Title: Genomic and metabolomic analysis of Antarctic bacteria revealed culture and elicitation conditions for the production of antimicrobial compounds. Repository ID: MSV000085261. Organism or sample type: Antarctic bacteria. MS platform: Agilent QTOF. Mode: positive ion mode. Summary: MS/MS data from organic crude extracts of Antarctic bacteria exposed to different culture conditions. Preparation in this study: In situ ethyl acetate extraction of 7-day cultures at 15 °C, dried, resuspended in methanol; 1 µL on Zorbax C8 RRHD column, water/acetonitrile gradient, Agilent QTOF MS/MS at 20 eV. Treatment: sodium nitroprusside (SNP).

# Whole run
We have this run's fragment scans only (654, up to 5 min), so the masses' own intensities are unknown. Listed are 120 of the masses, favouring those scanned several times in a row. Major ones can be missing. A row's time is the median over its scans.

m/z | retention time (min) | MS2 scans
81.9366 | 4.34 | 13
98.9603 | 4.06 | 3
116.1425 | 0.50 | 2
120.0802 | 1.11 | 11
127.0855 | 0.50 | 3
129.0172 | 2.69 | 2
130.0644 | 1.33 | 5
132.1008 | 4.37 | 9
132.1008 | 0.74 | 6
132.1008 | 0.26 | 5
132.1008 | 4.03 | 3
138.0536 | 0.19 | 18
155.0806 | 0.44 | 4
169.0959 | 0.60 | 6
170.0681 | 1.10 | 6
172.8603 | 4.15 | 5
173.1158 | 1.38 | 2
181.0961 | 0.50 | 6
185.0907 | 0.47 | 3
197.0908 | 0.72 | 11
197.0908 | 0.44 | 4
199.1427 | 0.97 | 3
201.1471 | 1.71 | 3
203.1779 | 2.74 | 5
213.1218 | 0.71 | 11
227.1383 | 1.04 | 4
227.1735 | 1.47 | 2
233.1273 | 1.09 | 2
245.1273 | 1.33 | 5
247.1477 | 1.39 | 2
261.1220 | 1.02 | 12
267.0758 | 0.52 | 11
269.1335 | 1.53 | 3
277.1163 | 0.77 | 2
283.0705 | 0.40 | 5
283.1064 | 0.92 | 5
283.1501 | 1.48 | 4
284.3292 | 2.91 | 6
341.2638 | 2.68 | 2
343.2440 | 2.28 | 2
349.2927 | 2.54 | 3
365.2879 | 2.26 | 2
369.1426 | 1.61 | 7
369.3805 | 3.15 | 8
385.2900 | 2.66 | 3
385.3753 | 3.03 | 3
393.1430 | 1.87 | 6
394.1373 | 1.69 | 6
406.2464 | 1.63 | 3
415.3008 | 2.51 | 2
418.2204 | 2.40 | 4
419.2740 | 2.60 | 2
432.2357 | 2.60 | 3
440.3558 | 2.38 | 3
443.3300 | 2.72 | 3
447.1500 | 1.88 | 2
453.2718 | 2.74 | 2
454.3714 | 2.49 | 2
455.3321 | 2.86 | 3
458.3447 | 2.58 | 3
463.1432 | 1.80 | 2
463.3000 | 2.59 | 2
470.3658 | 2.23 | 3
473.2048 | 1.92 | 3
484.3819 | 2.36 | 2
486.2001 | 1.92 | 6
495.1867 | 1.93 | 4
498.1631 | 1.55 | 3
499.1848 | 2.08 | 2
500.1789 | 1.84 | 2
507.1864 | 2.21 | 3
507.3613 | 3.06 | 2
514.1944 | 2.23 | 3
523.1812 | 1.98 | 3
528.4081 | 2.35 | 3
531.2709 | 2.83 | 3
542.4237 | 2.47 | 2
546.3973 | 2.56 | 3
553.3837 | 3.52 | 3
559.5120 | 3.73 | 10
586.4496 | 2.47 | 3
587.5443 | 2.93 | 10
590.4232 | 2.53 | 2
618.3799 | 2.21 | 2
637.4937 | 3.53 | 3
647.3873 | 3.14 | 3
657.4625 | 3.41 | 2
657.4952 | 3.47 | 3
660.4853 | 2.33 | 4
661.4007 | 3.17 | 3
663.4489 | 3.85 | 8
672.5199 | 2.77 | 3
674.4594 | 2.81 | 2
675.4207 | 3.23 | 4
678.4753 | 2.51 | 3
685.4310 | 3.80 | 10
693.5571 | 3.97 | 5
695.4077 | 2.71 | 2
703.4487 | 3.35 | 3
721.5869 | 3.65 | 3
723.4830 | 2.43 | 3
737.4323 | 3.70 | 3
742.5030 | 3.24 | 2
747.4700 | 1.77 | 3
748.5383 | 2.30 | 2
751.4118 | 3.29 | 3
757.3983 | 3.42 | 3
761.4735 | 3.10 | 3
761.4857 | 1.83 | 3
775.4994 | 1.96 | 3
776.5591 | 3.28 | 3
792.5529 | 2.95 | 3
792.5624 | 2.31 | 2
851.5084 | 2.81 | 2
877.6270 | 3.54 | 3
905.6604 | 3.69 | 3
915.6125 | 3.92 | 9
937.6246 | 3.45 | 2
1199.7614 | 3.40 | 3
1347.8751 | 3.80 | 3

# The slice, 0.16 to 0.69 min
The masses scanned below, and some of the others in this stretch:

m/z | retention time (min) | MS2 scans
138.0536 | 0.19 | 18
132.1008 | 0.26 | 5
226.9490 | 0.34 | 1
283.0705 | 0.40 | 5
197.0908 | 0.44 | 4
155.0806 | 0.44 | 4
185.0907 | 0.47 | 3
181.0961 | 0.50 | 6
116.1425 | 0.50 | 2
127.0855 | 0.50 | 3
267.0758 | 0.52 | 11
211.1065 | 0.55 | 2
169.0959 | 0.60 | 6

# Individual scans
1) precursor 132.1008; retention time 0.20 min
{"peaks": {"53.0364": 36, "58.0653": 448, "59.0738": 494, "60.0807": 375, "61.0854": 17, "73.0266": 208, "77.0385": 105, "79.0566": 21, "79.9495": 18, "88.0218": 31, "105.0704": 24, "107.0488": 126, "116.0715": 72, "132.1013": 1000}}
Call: C6H14NO2+; most likely C6H13NO2 as [M+H]+. No structure assigned. Estimated probability 0.89.
Fragment ions: 58.0653 = C3H8N+ loss of C3H6O2; 60.0807 = C3H10N+ loss of C3H4O2; 73.0266 = C3H5O2+ loss of C3H9N; 116.0715 = C5H10NO2+ loss of CH4; 132.1013 = C6H14NO2+ precursor
Chance of each structure for C6H13NO2 [M+H]+: Beta-alanine betaine, C[N+](C)(C)CCC(=O)[O-] 55%; none of these 45%

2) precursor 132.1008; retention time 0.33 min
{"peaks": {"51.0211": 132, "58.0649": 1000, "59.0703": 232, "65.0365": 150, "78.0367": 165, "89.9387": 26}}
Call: Composition C6H14NO2+; not identified further. This scan alone may not settle the call. Estimated probability 0.98.
Fragment ions: 58.0649 = C3H8N+ loss of C3H6O2
Chance of each structure: Alanine betaine, CC(C(=O)[O-])[N+](C)(C)C as [M+H]+ 26%; (2-methoxy-2-oxoethyl)-trimethylazanium, COC(=O)C[N+](C)(C)C as [M]+ 5%; Beta-alanine betaine, C[N+](C)(C)CCC(=O)[O-] as [M+H]+ 4%; (3-hydroxy-2-oxopropyl)-trimethylazanium, C[N+](C)(C)CC(=O)CO as [M]+ 3%; none of these 62%

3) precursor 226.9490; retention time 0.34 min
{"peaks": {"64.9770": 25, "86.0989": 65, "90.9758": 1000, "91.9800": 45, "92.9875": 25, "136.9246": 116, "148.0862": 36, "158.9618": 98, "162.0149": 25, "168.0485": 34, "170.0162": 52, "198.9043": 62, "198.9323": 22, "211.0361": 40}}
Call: Likely salt cluster ion. This scan alone may not settle the call. Estimated probability 0.95.

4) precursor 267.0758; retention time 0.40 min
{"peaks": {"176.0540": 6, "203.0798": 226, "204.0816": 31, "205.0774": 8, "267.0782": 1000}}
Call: Ion formula probably C10H16N2NaO3S+. Estimated probability 0.70.
Chance of each structure for C10H16N2O3S [M+Na]+: Cyclo(L-Pro-OMet), C[S+]([O-])CCC1NC(=O)C2CCCN2C1=O 41%; none of these 59%

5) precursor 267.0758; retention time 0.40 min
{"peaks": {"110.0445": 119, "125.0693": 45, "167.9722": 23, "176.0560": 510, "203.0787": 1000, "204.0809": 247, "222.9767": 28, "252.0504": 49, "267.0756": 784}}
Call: Ion formula probably C10H16N2NaO3S+. Estimated probability 0.70.
Fragment ions: 203.0787 = C9H12N2NaO2+ loss of CH4OS; 267.0756 = C10H16N2NaO3S+ precursor
Chance of each structure for C10H16N2O3S [M+Na]+: Cyclo(L-Pro-OMet), C[S+]([O-])CCC1NC(=O)C2CCCN2C1=O 41%; none of these 59%

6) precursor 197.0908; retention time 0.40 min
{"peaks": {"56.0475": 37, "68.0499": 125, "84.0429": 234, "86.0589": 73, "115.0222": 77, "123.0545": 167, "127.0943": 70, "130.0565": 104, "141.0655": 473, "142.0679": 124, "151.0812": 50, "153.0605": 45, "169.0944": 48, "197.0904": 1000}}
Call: C9H13N2O3+; most likely C9H12N2O3 as [M+H]+. No structure assigned. This scan alone may not settle the call. Estimated probability 0.80.
Fragment ions: 68.0499 = C4H6N+; 84.0429 = C4H6NO+; 86.0589 = C4H8NO+; 123.0545 = C6H7N2O+ loss of C3H6O2; 141.0655 = C6H9N2O2+ loss of C3H4O; 197.0904 = C9H13N2O3+ precursor

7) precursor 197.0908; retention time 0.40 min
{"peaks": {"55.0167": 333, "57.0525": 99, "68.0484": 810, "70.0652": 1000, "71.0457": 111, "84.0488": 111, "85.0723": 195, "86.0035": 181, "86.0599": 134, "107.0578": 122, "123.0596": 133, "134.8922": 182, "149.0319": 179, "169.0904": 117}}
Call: Ion formula probably C9H13N2O3+. Estimated probability 0.64.
Fragment ions: 55.0167 = C3H3O+; 68.0484 = C4H6N+; 70.0652 = C4H8N+; 86.0599 = C4H8NO+

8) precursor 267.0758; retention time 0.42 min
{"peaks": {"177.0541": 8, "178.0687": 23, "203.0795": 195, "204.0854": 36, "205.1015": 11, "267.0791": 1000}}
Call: Ion formula probably C10H16N2NaO3S+. This scan alone may not settle the call. Estimated probability 0.69.
Fragment ions: 178.0687 = C10H12NS+; 203.0795 = C9H12N2NaO2+ loss of CH4OS; 267.0791 = C10H16N2NaO3S+ precursor
Chance of each structure for C10H16N2O3S [M+Na]+: Cyclo(L-Pro-OMet), C[S+]([O-])CCC1NC(=O)C2CCCN2C1=O 26%; none of these 74%

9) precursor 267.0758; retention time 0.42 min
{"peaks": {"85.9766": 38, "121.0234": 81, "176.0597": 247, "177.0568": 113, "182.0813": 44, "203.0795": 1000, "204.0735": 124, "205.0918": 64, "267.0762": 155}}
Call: Ion formula probably C10H16N2NaO3S+. This scan alone may not settle the call. Estimated probability 0.69.
Fragment ions: 177.0568 = C7H13O3S+ loss of C3H3N2Na; 182.0813 = C9H12NO3+ loss of CH4NNaS; 203.0795 = C9H12N2NaO2+ loss of CH4OS; 267.0762 = C10H16N2NaO3S+ precursor
Chance of each structure for C10H16N2O3S [M+Na]+: Cyclo(L-Pro-OMet), C[S+]([O-])CCC1NC(=O)C2CCCN2C1=O 26%; none of these 74%

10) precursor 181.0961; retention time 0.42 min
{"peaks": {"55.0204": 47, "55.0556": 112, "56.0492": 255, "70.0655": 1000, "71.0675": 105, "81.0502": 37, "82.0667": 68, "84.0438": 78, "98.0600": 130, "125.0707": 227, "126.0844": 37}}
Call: Ion formula probably C9H13N2O2+. Estimated probability 0.66.
Fragment ions: 55.0556 = C4H7+; 56.0492 = C3H6N+; 70.0655 = C4H8N+; 84.0438 = C4H6NO+ loss of C5H7NO; 98.0600 = C5H8NO+ loss of C4H5NO; 125.0707 = C6H9N2O+ loss of C3H4O

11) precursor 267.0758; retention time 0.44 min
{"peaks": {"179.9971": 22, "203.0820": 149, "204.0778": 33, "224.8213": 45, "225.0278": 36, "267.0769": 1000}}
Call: Ion formula probably C10H16N2NaO3S+. This scan alone may not settle the call.

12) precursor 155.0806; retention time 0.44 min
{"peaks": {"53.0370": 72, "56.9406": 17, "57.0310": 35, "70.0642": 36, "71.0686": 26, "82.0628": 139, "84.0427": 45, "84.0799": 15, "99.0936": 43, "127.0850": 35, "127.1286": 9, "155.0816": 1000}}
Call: Composition C7H11N2O2+; not identified further.

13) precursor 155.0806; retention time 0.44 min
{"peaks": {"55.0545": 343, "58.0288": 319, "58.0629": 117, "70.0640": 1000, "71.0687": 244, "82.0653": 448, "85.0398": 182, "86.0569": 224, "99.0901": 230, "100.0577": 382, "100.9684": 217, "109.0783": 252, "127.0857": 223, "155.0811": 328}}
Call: C7H11N2O2+; most likely C7H10N2O2 as [M+H]+. No structure assigned. Estimated probability 0.87. Class: Carboxylic acids and derivatives.
Fragment ions: 55.0545 = C4H7+; 58.0288 = C2H4NO+ loss of C5H7NO; 70.0640 = C4H8N+ loss of C3H3NO2; 82.0653 = C5H8N+ loss of C2H3NO2; 85.0398 = C3H5N2O+ loss of C4H6O; 99.0901 = C5H11N2+ loss of C2O2; 127.0857 = C6H11N2O+ loss of CO; 155.0811 = C7H11N2O2+ precursor
Chance of each structure for C7H10N2O2 [M+H]+: Cyclo-prolylglycine, O=C1NCC(=O)N2CCCC12 34%; 3-prop-2-enylpiperazine-2,5-dione, C=CCC1NC(=O)CNC1=O 3%; none of these 63%

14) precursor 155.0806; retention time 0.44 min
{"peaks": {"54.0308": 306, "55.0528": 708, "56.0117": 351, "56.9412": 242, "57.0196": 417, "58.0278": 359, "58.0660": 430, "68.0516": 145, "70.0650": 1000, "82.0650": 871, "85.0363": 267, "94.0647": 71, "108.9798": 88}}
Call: [M+H]+ of C7H10N2O2; probably Cyclo-prolylglycine, O=C1NCC(=O)N2CCCC12 or a near isomer. Estimated probability 0.85. Class: Carboxylic acids and derivatives.
Fragment ions: 55.0528 = C4H7+; 56.0117 = C2H2NO+ loss of C5H9NO; 58.0278 = C2H4NO+ loss of C5H7NO; 58.0660 = C3H8N+ loss of C4H3NO2; 70.0650 = C4H8N+ loss of C3H3NO2; 82.0650 = C5H8N+ loss of C2H3NO2; 94.0647 = C6H8N+ loss of CH3NO2

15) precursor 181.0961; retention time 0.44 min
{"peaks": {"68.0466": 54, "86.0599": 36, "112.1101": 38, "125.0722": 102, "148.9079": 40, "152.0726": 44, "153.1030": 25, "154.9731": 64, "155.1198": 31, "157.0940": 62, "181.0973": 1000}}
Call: Composition C9H13N2O2+; not identified further. This scan alone may not settle the call.

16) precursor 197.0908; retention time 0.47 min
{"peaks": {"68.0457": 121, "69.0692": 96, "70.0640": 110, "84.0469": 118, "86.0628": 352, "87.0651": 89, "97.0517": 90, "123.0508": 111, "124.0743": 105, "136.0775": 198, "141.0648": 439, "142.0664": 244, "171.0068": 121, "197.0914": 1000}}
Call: Composition C9H13N2O3+; not identified further. This scan alone may not settle the call.

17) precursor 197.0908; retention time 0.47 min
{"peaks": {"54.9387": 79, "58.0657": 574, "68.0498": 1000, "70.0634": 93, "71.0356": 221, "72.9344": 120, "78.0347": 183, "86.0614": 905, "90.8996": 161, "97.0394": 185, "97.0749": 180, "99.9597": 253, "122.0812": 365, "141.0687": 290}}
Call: Ion formula probably C9H13N2O3+. Estimated probability 0.81.
Fragment ions: 58.0657 = C3H8N+; 68.0498 = C4H6N+; 70.0634 = C4H8N+; 78.0347 = C5H4N+; 86.0614 = C4H8NO+; 97.0394 = C4H5N2O+; 97.0749 = C5H9N2+

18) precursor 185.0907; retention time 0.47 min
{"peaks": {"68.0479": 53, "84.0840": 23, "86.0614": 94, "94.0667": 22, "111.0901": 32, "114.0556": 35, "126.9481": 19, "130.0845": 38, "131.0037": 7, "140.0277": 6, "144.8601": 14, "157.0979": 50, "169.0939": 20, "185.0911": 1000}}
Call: C8H13N2O3+; most likely C8H12N2O3 as [M+H]+. No structure assigned. Estimated probability 0.81. Class: Carboxylic acids and derivatives.
Fragment ions: 68.0479 = C4H6N+; 111.0901 = C6H11N2+ loss of C2H2O3; 114.0556 = C5H8NO2+ loss of C3H5NO; 130.0845 = C6H12NO2+ loss of C2HNO; 157.0979 = C7H13N2O2+ loss of CO; 185.0911 = C8H13N2O3+ precursor
Chance of each structure: S,R,R-cyclo(Ala, OHPro), CC1N=C(O)C2CC(O)CN2C1=O as [M+H]+ 17%; Hydroxyprolyl-Alanine, CC(NC(=O)C1CC(O)CN1)C(=O)O as [M+H-H2O]+ 4%; 2-cyanoethyl (2S)-4-hydroxypyrrolidine-2-carboxylate, N#CCCOC(=O)C1CC(O)CN1 as [M+H]+ 3%; none of these 76%

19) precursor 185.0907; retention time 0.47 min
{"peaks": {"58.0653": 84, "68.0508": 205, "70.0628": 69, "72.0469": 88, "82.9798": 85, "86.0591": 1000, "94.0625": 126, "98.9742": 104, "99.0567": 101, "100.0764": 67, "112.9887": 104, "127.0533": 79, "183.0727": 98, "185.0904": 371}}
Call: C8H13N2O3+; most likely C8H12N2O3 as [M+H]+. No structure assigned. This scan alone may not settle the call. Estimated probability 0.88.
Fragment ions: 58.0653 = C3H8N+; 68.0508 = C4H6N+; 86.0591 = C4H8NO+ loss of C4H5NO2; 100.0764 = C5H10NO+ loss of C3H3NO2; 185.0904 = C8H13N2O3+ precursor
Chance of each structure for C8H12N2O3 [M+H]+: S,R,R-cyclo(Ala, OHPro), CC1N=C(O)C2CC(O)CN2C1=O 17%; none of these 83%

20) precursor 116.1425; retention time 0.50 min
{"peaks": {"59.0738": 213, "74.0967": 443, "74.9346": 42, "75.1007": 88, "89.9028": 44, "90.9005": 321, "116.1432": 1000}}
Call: Composition C7H18N+; not identified further. Estimated probability 0.99. Class: Organonitrogen compounds.
Fragment ions: 74.0967 = C4H12N+ loss of C3H6; 116.1432 = C7H18N+ precursor

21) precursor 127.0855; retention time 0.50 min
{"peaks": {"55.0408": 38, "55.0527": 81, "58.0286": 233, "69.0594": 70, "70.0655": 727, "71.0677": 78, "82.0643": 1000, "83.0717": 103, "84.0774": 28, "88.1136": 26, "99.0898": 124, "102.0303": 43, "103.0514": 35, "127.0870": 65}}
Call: Composition C6H11N2O+; not identified further. Estimated probability 1.00.
Fragment ions: 55.0527 = C4H7+ loss of C2H4N2O; 58.0286 = C2H4NO+ loss of C4H7N; 70.0655 = C4H8N+ loss of C2H3NO; 82.0643 = C5H8N+ loss of CH3NO; 99.0898 = C5H11N2+ loss of CO; 127.0870 = C6H11N2O+ precursor

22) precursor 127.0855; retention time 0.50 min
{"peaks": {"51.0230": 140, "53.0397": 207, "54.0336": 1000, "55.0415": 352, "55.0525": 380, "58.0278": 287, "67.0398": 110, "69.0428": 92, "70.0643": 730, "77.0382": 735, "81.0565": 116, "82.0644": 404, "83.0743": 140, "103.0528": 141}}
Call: C6H11N2O+; most likely C6H10N2O as [M+H]+. No structure assigned. This scan alone may not settle the call. Estimated probability 0.79.
Fragment ions: 51.0230 = C4H3+ loss of C2H8N2O; 53.0397 = C4H5+ loss of C2H6N2O; 54.0336 = C3H4N+ loss of C3H7NO; 55.0525 = C4H7+ loss of C2H4N2O; 58.0278 = C2H4NO+ loss of C4H7N; 70.0643 = C4H8N+ loss of C2H3NO; 82.0644 = C5H8N+ loss of CH3NO

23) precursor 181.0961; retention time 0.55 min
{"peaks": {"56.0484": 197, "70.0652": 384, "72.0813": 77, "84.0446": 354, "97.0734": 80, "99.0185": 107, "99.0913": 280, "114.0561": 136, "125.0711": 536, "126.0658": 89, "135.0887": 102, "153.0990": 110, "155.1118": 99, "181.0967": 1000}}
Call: Composition C9H13N2O2+; not identified further. Estimated probability 0.97.
Fragment ions: 56.0484 = C3H6N+; 70.0652 = C4H8N+; 72.0813 = C4H10N+; 84.0446 = C4H6NO+ loss of C5H7NO; 99.0185 = C3H3N2O2+ loss of C6H10; 99.0913 = C5H11N2+ loss of C4H2O2; 114.0561 = C5H8NO2+ loss of C4H5N; 125.0711 = C6H9N2O+ loss of C3H4O; 181.0967 = C9H13N2O2+ precursor

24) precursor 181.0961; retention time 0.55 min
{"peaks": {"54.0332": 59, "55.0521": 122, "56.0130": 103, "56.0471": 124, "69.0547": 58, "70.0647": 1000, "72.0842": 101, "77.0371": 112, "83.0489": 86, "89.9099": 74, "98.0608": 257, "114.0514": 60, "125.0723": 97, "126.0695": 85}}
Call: Ion formula probably C9H13N2O2+. This scan alone may not settle the call. Estimated probability 0.81.
Fragment ions: 54.0332 = C3H4N+; 56.0130 = C2H2NO+; 70.0647 = C4H8N+; 77.0371 = C6H5+; 83.0489 = C5H7O+ loss of C4H6N2O; 98.0608 = C5H8NO+ loss of C4H5NO

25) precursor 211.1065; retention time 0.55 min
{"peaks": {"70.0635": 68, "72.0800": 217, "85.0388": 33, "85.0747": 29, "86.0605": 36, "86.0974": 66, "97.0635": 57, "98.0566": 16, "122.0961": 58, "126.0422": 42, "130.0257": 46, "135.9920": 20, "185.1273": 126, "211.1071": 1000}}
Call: C10H15N2O3+; most likely C10H14N2O3 as [M+H]+. No structure assigned. This scan alone may not settle the call. Estimated probability 0.77.
Fragment ions: 70.0635 = C4H8N+; 72.0800 = C4H10N+; 85.0388 = C3H5N2O+; 85.0747 = C4H9N2+; 86.0605 = C4H8NO+; 86.0974 = C5H12N+; 97.0635 = C6H9O+; 122.0961 = C8H12N+ loss of C2H3NO3; 211.1071 = C10H15N2O3+ precursor
Chance of each structure for C10H14N2O3 [M+H]+: Cyclic-Pro-hyp, O=C1C2CC(O)CN2C(=O)C2CCCN12 28%; Pelopurin A, O=C1C2CCCN2C(=O)C2(O)CCCN12 6%; none of these 66%

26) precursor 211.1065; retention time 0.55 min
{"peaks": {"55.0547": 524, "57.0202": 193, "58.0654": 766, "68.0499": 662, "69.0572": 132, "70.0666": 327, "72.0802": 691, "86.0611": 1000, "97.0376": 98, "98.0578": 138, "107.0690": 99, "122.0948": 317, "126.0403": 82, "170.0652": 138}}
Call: C10H15N2O3+; most likely C10H14N2O3 as [M+H]+. No structure assigned. Estimated probability 0.85. Class: Carboxylic acids and derivatives. This scan alone may not settle the call.
Fragment ions: 55.0547 = C4H7+; 58.0654 = C3H8N+; 68.0499 = C4H6N+; 72.0802 = C4H10N+; 86.0611 = C4H8NO+; 107.0690 = C4H11O3+; 122.0948 = C8H12N+ loss of C2H3NO3
Chance of each structure for C10H14N2O3 [M+H]+: Cyclic-Pro-hyp, O=C1C2CC(O)CN2C(=O)C2CCCN12 14%; O=C1C2C(O)CCN2C(=O)C2CCCN12 (in silico) 3%; none of these 83%

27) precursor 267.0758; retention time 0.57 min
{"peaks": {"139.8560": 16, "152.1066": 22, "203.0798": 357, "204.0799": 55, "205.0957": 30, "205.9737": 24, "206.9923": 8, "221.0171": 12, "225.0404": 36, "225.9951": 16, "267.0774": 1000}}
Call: Ion formula probably C10H16N2NaO3S+. This scan alone may not settle the call. Estimated probability 0.69.
Fragment ions: 152.1066 = C9H14NO+; 205.0957 = C9H14N2NaO2+ loss of CH2OS; 267.0774 = C10H16N2NaO3S+ precursor
Chance of each structure for C10H16N2O3S [M+Na]+: Cyclo(L-Pro-OMet), C[S+]([O-])CCC1NC(=O)C2CCCN2C1=O 26%; none of these 74%

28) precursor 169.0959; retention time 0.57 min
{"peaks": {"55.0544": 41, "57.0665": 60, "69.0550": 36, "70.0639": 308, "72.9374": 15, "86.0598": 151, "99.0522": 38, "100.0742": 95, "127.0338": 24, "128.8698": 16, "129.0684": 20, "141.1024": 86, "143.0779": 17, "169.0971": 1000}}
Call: C8H13N2O2+; most likely C8H12N2O2 as [M+H]+. No structure assigned. Estimated probability 0.90.
Fragment ions: 55.0544 = C4H7+; 70.0639 = C4H8N+ loss of C4H5NO2; 86.0598 = C4H8NO+ loss of C4H5NO; 100.0742 = C5H10NO+ loss of C3H3NO; 141.1024 = C7H13N2O+ loss of CO; 169.0971 = C8H13N2O2+ precursor
Chance of each structure for C8H12N2O2 [M+H]+: Cyclo(-Ala-Pro), CC1N=C(O)C2CCCN2C1=O 35%; 1-methyl-3-prop-2-enylpiperazine-2,5-dione, C=CCC1NC(=O)CN(C)C1=O 5%; 3-methyl-6-prop-1-en-2-ylpiperazine-2,5-dione, C=C(C)C1NC(=O)C(C)NC1=O 4%; none of these 56%

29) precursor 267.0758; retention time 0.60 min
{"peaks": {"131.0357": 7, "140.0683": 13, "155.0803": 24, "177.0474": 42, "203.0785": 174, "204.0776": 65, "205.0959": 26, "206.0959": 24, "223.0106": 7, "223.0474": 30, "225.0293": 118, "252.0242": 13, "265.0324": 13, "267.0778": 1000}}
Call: Ion formula probably C10H16N2NaO3S+. This scan alone may not settle the call. Estimated probability 0.69.
Fragment ions: 140.0683 = C5H11NNaO2+; 155.0803 = C7H11N2O2+; 177.0474 = C9H9N2S+; 203.0785 = C9H12N2NaO2+ loss of CH4OS; 205.0959 = C9H14N2NaO2+ loss of CH2OS; 225.0293 = C7H10N2NaO3S+ loss of C3H6; 267.0778 = C10H16N2NaO3S+ precursor
Chance of each structure for C10H16N2O3S [M+Na]+: Cyclo(L-Pro-OMet), C[S+]([O-])CCC1NC(=O)C2CCCN2C1=O 26%; none of these 74%

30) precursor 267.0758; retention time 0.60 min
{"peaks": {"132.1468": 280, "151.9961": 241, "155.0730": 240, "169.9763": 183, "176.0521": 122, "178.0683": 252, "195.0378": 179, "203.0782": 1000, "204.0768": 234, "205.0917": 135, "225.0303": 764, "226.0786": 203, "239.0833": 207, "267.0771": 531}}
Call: Ion formula probably C10H16N2NaO3S+. This scan alone may not settle the call. Estimated probability 0.69.
Fragment ions: 176.0521 = C10H10NS+; 178.0683 = C10H12NS+; 203.0782 = C9H12N2NaO2+ loss of CH4OS; 225.0303 = C7H10N2NaO3S+ loss of C3H6; 239.0833 = C9H16N2NaO2S+ loss of CO; 267.0771 = C10H16N2NaO3S+ precursor
Chance of each structure for C10H16N2O3S [M+Na]+: Cyclo(L-Pro-OMet), C[S+]([O-])CCC1NC(=O)C2CCCN2C1=O 26%; none of these 74%

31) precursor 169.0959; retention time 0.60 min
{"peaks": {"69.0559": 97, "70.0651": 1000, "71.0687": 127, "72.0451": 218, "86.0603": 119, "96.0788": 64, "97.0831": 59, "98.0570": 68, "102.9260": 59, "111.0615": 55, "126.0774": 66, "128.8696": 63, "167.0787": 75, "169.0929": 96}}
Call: Likely Cyclo(-Ala-Pro), CC1N=C(O)C2CCCN2C1=O (C8H12N2O2, [M+H]+). Estimated probability 0.70.
Fragment ions: 70.0651 = C4H8N+ pyrrolinium (proline/pyrrolidine immonium); 72.0451 = C3H6NO+ loss of C5H7NO; 86.0603 = C4H8NO+ loss of C4H5NO; 96.0788 = C6H10N+ loss of C2H3NO2
Chance of each structure for C8H12N2O2 [M+H]+: Cyclo(-Ala-Pro), CC1N=C(O)C2CCCN2C1=O 70%; none of these 30%

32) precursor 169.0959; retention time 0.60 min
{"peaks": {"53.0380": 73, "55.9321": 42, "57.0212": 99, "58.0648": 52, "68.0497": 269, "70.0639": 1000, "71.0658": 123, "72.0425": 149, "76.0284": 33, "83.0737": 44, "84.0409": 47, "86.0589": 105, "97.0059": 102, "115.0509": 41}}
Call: C8H13N2O2+; most likely C8H12N2O2 as [M+H]+. No structure assigned. Estimated probability 0.73.
Fragment ions: 53.0380 = C4H5+; 58.0648 = C3H8N+; 68.0497 = C4H6N+; 70.0639 = C4H8N+ loss of C4H5NO2; 72.0425 = C3H6NO+ loss of C5H7NO; 86.0589 = C4H8NO+ loss of C4H5NO; 115.0509 = C4H7N2O2+ loss of C4H6
Chance of each structure for C8H12N2O2 [M+H]+: Cyclo(-Ala-Pro), CC1N=C(O)C2CCCN2C1=O 26%; none of these 74%

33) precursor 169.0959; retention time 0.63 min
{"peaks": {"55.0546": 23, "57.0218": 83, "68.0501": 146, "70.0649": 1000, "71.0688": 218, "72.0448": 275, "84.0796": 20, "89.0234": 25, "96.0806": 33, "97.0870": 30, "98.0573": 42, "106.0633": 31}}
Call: C8H13N2O2+; most likely C8H12N2O2 as [M+H]+. No structure assigned. Estimated probability 0.74.
Fragment ions: 68.0501 = C4H6N+; 70.0649 = C4H8N+ loss of C4H5NO2; 72.0448 = C3H6NO+ loss of C5H7NO
Chance of each structure for C8H12N2O2 [M+H]+: Cyclo(-Ala-Pro), CC1N=C(O)C2CCCN2C1=O 27%; none of these 73%

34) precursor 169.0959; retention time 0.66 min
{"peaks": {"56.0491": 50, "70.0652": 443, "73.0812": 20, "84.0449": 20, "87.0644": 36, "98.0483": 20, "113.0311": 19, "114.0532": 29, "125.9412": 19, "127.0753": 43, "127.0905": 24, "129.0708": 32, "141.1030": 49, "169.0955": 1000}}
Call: Ion formula probably C8H13N2O2+. Estimated probability 0.67.
Fragment ions: 56.0491 = C3H6N+; 70.0652 = C4H8N+ loss of C4H5NO2; 84.0449 = C4H6NO+ loss of C4H7NO; 114.0532 = C5H8NO2+ loss of C3H5N; 127.0753 = C7H11O2+ loss of CH2N2; 141.1030 = C7H13N2O+ loss of CO; 169.0955 = C8H13N2O2+ precursor

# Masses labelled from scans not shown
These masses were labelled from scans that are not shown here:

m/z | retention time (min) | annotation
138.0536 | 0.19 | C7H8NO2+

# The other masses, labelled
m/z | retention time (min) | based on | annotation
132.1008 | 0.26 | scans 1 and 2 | probably C6H13NO2 [M+H]+
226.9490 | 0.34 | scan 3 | probably a salt cluster ion
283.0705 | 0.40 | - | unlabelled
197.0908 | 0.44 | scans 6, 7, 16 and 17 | probably C9H12N2O3 [M+H]+
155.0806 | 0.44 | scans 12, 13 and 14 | likely Cyclo-prolylglycine or an isomer, C7H10N2O2 [M+H]+
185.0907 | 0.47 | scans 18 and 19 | probably C8H12N2O3 [M+H]+
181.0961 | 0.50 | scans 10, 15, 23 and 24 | tentatively C9H13N2O2+
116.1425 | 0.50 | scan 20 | C7H18N+
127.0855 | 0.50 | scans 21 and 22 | probably C6H10N2O [M+H]+
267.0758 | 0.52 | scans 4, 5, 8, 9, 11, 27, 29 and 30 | tentatively C10H16N2NaO3S+
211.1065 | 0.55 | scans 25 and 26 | probably C10H14N2O3 [M+H]+
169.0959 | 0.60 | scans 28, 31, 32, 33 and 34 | likely Cyclo(-Ala-Pro), C8H12N2O2 [M+H]+